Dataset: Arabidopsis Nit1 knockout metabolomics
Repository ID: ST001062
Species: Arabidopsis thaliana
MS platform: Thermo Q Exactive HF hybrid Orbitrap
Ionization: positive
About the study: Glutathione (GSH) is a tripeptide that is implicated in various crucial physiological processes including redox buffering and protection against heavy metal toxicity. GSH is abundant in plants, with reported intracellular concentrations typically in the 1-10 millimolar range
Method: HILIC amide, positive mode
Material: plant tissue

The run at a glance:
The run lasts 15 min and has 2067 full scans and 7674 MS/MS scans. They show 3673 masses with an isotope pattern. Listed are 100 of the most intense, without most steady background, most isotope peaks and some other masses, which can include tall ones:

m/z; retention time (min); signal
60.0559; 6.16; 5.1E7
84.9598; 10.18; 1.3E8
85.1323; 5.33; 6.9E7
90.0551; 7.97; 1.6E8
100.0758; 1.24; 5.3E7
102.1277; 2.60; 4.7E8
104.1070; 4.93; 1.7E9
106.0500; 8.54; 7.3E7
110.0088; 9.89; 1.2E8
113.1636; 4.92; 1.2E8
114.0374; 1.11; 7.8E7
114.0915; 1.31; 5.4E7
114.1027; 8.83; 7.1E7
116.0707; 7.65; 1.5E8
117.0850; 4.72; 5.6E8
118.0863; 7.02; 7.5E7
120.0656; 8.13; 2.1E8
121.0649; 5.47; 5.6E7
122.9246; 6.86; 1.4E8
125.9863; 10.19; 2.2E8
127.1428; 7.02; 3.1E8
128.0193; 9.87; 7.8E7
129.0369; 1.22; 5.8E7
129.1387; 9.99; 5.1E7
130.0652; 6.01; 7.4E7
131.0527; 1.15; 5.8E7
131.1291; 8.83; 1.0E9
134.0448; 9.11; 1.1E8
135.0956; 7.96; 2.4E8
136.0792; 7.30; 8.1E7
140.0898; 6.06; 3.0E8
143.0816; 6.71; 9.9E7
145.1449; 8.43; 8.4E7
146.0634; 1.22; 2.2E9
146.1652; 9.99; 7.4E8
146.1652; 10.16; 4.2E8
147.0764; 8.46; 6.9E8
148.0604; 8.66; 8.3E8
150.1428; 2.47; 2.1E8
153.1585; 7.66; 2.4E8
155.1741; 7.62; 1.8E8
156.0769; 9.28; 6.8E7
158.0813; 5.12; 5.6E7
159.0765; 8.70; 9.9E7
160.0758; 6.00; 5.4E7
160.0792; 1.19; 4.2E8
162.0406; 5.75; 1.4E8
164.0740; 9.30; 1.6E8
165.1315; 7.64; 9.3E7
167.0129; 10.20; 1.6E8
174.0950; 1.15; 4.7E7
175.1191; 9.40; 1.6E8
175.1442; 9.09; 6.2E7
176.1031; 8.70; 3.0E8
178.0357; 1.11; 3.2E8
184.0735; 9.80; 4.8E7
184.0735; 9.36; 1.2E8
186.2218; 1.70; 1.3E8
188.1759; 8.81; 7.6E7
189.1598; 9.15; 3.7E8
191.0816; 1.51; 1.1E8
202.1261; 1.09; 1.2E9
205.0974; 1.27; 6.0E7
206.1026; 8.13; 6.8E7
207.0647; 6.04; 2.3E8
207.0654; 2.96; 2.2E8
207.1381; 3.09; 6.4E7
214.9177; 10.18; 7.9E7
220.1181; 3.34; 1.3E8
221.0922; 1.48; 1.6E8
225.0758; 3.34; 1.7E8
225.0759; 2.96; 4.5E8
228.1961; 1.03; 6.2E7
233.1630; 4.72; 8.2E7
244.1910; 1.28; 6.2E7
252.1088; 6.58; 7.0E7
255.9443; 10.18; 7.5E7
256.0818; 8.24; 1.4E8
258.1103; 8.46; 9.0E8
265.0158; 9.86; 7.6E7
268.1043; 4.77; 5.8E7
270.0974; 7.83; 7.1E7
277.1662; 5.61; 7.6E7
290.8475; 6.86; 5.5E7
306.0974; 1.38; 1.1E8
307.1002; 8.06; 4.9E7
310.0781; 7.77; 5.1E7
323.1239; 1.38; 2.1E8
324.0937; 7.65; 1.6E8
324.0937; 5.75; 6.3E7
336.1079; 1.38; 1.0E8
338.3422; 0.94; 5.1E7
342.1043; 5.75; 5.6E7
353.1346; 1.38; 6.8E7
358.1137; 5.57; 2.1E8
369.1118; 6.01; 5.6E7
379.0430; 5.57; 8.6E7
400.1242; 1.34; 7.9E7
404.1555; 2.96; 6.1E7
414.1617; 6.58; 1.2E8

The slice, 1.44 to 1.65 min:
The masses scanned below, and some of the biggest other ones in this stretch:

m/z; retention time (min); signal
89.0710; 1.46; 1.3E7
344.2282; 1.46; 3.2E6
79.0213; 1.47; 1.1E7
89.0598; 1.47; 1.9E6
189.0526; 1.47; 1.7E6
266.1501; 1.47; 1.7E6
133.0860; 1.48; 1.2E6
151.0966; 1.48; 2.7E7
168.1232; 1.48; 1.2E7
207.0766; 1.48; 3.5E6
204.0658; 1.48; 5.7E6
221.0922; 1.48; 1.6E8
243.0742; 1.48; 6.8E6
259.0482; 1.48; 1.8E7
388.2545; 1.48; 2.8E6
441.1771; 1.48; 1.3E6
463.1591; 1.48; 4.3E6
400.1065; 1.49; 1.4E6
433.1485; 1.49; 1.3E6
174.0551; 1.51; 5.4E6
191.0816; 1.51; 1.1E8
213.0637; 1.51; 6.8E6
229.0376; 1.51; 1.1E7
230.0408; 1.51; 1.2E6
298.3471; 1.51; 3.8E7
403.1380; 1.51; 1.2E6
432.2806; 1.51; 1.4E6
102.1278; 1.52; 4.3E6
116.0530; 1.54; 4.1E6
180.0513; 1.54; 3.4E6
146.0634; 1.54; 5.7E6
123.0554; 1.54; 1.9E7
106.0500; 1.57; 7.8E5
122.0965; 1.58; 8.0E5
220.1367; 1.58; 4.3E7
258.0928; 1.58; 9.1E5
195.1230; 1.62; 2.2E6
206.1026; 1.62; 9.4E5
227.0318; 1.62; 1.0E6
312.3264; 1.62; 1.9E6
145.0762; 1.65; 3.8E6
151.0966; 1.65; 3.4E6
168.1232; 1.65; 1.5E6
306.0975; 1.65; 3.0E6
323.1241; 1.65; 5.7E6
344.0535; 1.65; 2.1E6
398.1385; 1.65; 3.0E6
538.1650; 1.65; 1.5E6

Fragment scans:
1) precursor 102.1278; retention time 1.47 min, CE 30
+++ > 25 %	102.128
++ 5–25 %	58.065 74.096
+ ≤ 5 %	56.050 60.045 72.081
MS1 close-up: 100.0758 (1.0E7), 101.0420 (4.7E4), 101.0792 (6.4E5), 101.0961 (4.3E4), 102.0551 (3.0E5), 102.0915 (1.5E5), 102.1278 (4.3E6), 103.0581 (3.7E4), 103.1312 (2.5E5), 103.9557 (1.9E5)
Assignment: Composition C6H16N+; not identified further. Likely class: Organonitrogen compounds.
Fragment ions: 102.128: precursor; 74.096: C4H12N+ (C2H4 lost); 72.081: C4H10N+ (C2H6 lost); 58.065: C3H8N+ (C3H8 lost)

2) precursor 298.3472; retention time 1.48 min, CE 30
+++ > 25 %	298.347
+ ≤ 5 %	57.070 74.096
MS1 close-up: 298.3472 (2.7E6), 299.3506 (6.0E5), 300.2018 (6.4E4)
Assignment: Composition C20H44N+; not identified further. Likely class: Organonitrogen compounds.
Fragment ions: 298.347: precursor; 74.096: C4H12N+; 57.070: C4H9+

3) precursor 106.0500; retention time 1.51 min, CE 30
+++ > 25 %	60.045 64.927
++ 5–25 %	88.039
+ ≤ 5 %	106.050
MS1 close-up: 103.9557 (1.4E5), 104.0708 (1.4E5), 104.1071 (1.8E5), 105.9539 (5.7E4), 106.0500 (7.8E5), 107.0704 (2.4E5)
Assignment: Ion C3H8NO3+, likely [M+H]+ of C3H7NO3; structure open. Likely class: Carboxylic acids and derivatives.
Fragment ions: 106.050: precursor; 88.039: C3H6NO2+ (H2O lost); 60.045: C2H6NO+ (CH2O2 lost)
Ranked candidates for C3H7NO3 [M+H]+: 41% SERINE, NC(CO)C(=O)O; 59% something else

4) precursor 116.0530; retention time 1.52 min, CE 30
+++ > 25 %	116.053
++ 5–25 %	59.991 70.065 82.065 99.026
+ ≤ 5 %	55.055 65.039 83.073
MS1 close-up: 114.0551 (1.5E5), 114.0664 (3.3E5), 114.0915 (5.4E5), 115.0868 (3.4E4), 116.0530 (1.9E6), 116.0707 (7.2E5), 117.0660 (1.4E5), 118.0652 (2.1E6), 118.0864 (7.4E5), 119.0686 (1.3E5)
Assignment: Composition C5H10NS+; not identified further.
Fragment ions: 116.053: precursor; 99.026: C5H7S+ (NH3 lost); 82.065: C5H8N+ (H2S lost); 70.065: C4H8N+ (CH2S lost); 65.039: C5H5+; 59.991: CH2NS+ (C4H8 lost); 55.055: C4H7+ (CH3NS lost)

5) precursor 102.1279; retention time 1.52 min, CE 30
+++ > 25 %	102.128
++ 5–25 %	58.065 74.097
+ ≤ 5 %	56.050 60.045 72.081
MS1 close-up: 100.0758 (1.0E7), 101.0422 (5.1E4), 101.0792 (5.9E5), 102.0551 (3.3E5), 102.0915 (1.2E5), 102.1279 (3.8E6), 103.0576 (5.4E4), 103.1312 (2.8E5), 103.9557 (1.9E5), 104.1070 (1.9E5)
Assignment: Composition C6H16N+; not identified further. Likely class: Organonitrogen compounds.
Fragment ions: 102.128: precursor; 74.097: C4H12N+ (C2H4 lost); 72.081: C4H10N+ (C2H6 lost); 58.065: C3H8N+ (C3H8 lost)

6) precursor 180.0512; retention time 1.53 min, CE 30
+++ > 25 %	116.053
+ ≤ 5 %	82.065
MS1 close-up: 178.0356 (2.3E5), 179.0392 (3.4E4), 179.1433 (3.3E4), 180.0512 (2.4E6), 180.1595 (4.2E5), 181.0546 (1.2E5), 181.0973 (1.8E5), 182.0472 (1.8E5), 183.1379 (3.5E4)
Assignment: Ion C6H14NOS2+, likely [M+H]+ of C6H13NOS2; structure open.
Fragment ions: 116.053: C5H10NS+ (CH4OS lost)

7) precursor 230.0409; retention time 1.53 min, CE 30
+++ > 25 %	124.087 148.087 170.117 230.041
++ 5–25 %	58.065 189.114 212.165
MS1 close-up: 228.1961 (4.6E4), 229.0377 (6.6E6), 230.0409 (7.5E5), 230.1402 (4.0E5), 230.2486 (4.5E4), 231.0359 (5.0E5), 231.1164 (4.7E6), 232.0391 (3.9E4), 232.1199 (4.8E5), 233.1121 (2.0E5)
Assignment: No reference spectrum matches. No formula scored well. Small ions: 58.065 C3H8N+.

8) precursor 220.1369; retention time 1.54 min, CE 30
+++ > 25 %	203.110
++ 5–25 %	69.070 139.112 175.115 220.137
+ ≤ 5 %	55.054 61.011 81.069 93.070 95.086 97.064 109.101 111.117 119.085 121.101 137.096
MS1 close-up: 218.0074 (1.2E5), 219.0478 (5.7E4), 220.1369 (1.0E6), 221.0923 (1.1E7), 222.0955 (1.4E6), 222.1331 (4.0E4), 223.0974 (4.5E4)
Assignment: Composition C10H22NO2S+; not identified further.
Fragment ions: 220.137: precursor; 203.110: C10H19O2S+ (NH3 lost); 175.115: C9H19OS+ (CH3NO lost); 139.112: C9H15O+; 137.096: C9H13O+; 111.117: C8H15+; 95.086: C7H11+; 69.070: C5H9+

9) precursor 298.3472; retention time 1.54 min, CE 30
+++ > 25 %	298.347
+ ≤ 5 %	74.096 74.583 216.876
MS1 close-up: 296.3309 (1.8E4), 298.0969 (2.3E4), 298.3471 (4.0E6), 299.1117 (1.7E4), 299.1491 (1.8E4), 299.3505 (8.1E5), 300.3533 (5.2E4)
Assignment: Composition C20H44N+; not identified further. Likely class: Organonitrogen compounds. This scan alone may not settle the call.
Fragment ions: 298.347: precursor; 74.096: C4H12N+

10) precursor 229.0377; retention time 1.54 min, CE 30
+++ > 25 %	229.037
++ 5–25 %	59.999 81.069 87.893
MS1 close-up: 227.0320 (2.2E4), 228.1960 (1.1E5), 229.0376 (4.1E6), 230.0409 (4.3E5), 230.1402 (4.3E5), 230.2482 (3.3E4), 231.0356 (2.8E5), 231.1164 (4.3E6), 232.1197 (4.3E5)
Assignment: Composition C10H10KN2O2+; not identified further. Likely class: Indoles and derivatives. This ion alone may not settle the call.
Fragment ions: 229.037: precursor; 81.069: C6H9+

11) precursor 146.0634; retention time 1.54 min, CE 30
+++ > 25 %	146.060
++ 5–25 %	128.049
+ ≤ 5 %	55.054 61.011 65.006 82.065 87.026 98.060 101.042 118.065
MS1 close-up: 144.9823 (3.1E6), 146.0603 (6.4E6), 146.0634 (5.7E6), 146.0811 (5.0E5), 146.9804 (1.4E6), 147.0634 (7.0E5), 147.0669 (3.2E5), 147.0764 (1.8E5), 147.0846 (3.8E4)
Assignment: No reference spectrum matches. No formula scored well. Small ions: 98.060 C5H8NO+, 82.065 C5H8N+, 55.054 C4H7+. The spectrum may be mixed.

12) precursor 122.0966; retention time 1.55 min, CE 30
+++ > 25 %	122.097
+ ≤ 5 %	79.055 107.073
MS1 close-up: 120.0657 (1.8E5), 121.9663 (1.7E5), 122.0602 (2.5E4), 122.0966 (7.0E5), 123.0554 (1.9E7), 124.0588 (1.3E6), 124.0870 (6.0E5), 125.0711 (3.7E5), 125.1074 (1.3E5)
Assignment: Ion C8H12N+, likely [M+H]+ of C8H11N; structure open. This scan alone may not settle the call.
Fragment ions: 122.097: precursor; 107.073: C7H9N+•; 79.055: C6H7+ (C2H5N lost)

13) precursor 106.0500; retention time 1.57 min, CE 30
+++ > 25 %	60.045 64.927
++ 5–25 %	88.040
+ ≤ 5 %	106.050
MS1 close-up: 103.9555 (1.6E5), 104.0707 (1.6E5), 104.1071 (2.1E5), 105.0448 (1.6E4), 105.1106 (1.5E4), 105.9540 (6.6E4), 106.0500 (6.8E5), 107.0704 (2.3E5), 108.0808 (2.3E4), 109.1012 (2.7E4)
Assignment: Ion C3H8NO3+, likely [M+H]+ of C3H7NO3; structure open.
Fragment ions: 106.050: precursor; 88.040: C3H6NO2+ (H2O lost); 60.045: C2H6NO+ (CH2O2 lost)
Ranked candidates for C3H7NO3 [M+H]+: 41% SERINE, NC(CO)C(=O)O; 59% something else

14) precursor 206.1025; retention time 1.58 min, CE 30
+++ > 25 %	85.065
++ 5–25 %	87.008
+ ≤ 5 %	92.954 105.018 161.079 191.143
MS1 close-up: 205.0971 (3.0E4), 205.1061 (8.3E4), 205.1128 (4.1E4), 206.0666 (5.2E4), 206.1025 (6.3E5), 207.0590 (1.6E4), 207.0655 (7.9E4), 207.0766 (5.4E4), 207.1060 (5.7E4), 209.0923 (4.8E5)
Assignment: Composition C8H16NO5+; not identified further.
Fragment ions: 87.008: C3H3O3+; 85.065: C5H9O+

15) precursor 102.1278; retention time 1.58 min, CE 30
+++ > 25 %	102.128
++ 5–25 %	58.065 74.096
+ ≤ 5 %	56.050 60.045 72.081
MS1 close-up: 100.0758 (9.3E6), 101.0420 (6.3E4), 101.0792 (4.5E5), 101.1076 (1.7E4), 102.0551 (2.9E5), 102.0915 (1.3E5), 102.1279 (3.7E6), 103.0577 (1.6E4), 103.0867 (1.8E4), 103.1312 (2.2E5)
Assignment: Ion C6H16N+, likely [M+H]+ of C6H15N; structure open. Likely class: Organonitrogen compounds.
Fragment ions: 102.128: precursor; 74.096: C4H12N+ (C2H4 lost); 72.081: C4H10N+ (C2H6 lost); 58.065: C3H8N+ (C3H8 lost)
Ranked candidates for C6H15N [M+H]+: 45% Triethylamine, CCN(CC)CC; 55% something else

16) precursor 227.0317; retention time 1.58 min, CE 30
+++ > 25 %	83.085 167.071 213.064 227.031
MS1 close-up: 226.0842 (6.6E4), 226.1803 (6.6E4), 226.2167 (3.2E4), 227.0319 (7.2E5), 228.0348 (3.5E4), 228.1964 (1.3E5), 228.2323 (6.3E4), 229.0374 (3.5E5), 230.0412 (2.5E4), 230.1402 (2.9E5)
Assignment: Composition C8H12KO5+; not identified further. This ion alone may not settle the call.

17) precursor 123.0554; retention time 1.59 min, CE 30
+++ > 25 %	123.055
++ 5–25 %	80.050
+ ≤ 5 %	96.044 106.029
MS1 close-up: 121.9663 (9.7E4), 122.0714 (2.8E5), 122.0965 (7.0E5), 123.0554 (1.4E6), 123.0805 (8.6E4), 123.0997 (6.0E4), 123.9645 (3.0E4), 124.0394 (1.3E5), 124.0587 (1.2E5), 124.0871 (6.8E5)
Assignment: Likely Nicotinamide, NC(=O)c1cccnc1 or a close isomer (C6H6N2O, [M+H]+).
Fragment ions: 123.055: precursor; 106.029: C6H4NO+ (NH3 lost); 96.044: C5H6NO+ (HCN lost); 80.050: C5H6N+ (HNCO lost)
Ranked candidates for C6H6N2O [M+H]+: 44% Nicotinamide, NC(=O)c1cccnc1; 56% something else

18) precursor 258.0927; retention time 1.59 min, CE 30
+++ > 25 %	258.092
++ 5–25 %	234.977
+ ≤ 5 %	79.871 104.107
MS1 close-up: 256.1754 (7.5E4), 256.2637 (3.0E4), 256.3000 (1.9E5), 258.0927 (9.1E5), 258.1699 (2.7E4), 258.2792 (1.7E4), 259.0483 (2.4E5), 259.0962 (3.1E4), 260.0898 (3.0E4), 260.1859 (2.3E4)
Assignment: Composition C10H21KNO2S+; not identified further. This ion alone may not settle the call.

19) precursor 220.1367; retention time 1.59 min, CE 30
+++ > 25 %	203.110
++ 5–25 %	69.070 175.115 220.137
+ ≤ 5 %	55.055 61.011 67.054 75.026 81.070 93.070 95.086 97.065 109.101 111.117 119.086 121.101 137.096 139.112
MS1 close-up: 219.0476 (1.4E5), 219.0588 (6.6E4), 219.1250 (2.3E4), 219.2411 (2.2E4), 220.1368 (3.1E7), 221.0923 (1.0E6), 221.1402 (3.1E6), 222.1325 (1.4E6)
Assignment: Composition C10H22NO2S+; not identified further.
Fragment ions: 220.137: precursor; 203.110: C10H19O2S+ (NH3 lost); 175.115: C9H19OS+ (CH3NO lost); 139.112: C9H15O+; 111.117: C8H15+; 95.086: C7H11+; 69.070: C5H9+

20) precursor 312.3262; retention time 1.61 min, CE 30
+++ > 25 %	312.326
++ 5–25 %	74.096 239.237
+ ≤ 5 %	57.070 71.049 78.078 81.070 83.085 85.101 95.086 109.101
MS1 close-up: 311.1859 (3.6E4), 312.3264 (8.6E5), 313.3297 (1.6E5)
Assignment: Composition C20H42NO+; not identified further.
Fragment ions: 312.326: precursor; 239.237: C16H31O+ (C4H11N lost); 109.101: C8H13+; 95.086: C7H11+; 85.101: C6H13+; 83.085: C6H11+; 81.070: C6H9+; 74.096: C4H12N+; 71.049: C4H7O+; 57.070: C4H9+

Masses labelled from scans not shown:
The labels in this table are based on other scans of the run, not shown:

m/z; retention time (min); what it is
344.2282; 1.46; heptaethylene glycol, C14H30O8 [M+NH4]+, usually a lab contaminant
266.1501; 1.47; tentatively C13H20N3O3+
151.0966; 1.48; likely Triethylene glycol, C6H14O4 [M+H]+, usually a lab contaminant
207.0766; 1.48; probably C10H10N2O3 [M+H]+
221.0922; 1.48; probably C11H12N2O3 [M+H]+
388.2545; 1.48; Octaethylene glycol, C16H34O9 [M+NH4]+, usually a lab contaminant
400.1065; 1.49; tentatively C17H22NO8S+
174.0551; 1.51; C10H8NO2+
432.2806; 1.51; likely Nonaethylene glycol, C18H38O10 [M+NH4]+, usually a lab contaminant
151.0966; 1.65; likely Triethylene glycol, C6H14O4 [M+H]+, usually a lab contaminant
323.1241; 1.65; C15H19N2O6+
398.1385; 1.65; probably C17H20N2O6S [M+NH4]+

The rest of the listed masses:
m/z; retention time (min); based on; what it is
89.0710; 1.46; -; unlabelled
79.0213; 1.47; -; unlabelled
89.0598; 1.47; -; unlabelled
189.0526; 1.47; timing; probably [M+K]+ of the molecule that gives 151.0966 (likely Triethylene glycol), usually a lab contaminant
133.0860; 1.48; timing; probably [M+H-H2O]+ of the molecule that gives 151.0966 (likely Triethylene glycol), usually a lab contaminant
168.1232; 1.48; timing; probably [M+NH4]+ of the molecule that gives 151.0966 (likely Triethylene glycol), usually a lab contaminant
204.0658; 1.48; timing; probably [M+H-NH3]+ of the molecule that gives 221.0922 (C11H12N2O3)
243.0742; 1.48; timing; probably [M+Na]+ of the molecule that gives 221.0922 (C11H12N2O3)
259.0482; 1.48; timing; probably [M+K]+ of the molecule that gives 221.0922 (C11H12N2O3)
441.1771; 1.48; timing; probably [2M+H]+ of the molecule that gives 221.0922 (C11H12N2O3)
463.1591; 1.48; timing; probably [2M+Na]+ of the molecule that gives 221.0922 (C11H12N2O3)
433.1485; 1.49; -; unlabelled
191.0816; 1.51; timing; probably [M+H]+ of the molecule that gives 229.0376 (C10H10N2O2)
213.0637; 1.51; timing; probably [M+Na]+ of the molecule that gives 229.0376 (C10H10N2O2)
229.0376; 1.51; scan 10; probably C10H10KN2O2+, which with 191.0816, 213.0637 and 403.1380 fits [M+K]+ of C10H10N2O2
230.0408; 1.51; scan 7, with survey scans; probably an isotope peak of 229.0376
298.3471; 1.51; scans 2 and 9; C20H44N+
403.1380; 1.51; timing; probably [2M+Na]+ of the molecule that gives 229.0376 (C10H10N2O2)
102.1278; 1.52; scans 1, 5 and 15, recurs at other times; probably C6H15N [M+H]+ (perhaps background, or a peak's tail)
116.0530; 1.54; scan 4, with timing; C5H10NS+, probably an in-source fragment of the molecule that gives 180.0513 (C6H13NOS2)
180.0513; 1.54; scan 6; probably C6H13NOS2 [M+H]+
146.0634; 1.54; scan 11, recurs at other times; unlabelled (perhaps background, or a peak's tail)
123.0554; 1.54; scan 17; likely Nicotinamide or an isomer, C6H6N2O [M+H]+
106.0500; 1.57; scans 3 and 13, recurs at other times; probably C3H7NO3 [M+H]+ (perhaps background, or a peak's tail)
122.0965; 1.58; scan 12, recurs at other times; probably C8H11N [M+H]+ (perhaps background, or a peak's tail)
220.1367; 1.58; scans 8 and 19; C10H22NO2S+
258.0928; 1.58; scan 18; probably C10H21KNO2S+
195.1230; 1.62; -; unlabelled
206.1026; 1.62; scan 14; C8H16NO5+
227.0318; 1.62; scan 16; probably C8H12KO5+
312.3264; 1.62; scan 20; C20H42NO+
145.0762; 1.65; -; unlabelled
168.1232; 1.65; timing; probably [M+NH4]+ of the molecule that gives 151.0966 (likely Triethylene glycol), usually a lab contaminant
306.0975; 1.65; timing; probably [M+H]+ of the molecule that gives 323.1241 (C15H15NO6)
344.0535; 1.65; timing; probably [M+K]+ of the molecule that gives 323.1241 (C15H15NO6)
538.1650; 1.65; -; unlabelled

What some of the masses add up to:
- At 1.48 min, 4 masses probably come from one molecule, likely Triethylene glycol (C6H14O4), usually a lab contaminant: 151.0966 [M+H]+, 168.1232 [M+NH4]+, 189.0526 [M+K]+ and 133.0860 [M+H-H2O]+.
- At 1.48 min, 6 masses probably come from one molecule, C11H12N2O3: 221.0922 [M+H]+, 243.0742 [M+Na]+, 259.0482 [M+K]+, 441.1771 [2M+H]+, 463.1591 [2M+Na]+ and 204.0658 [M+H-NH3]+.
- At 1.51 min, 4 masses probably come from one molecule, C10H10N2O2: 229.0376 [M+K]+, 191.0816 [M+H]+, 213.0637 [M+Na]+ and 403.1380 [2M+Na]+.
- At 1.54 min, 2 masses probably come from one molecule, C6H13NOS2: 180.0513 [M+H]+ and 116.0530 fragment.
- At 1.65 min, 2 masses probably come from one molecule, likely Triethylene glycol (C6H14O4), usually a lab contaminant: 151.0966 [M+H]+ and 168.1232 [M+NH4]+.
- At 1.65 min, 3 masses probably come from one molecule, C15H15NO6: 323.1241 [M+NH4]+, 306.0975 [M+H]+ and 344.0535 [M+K]+.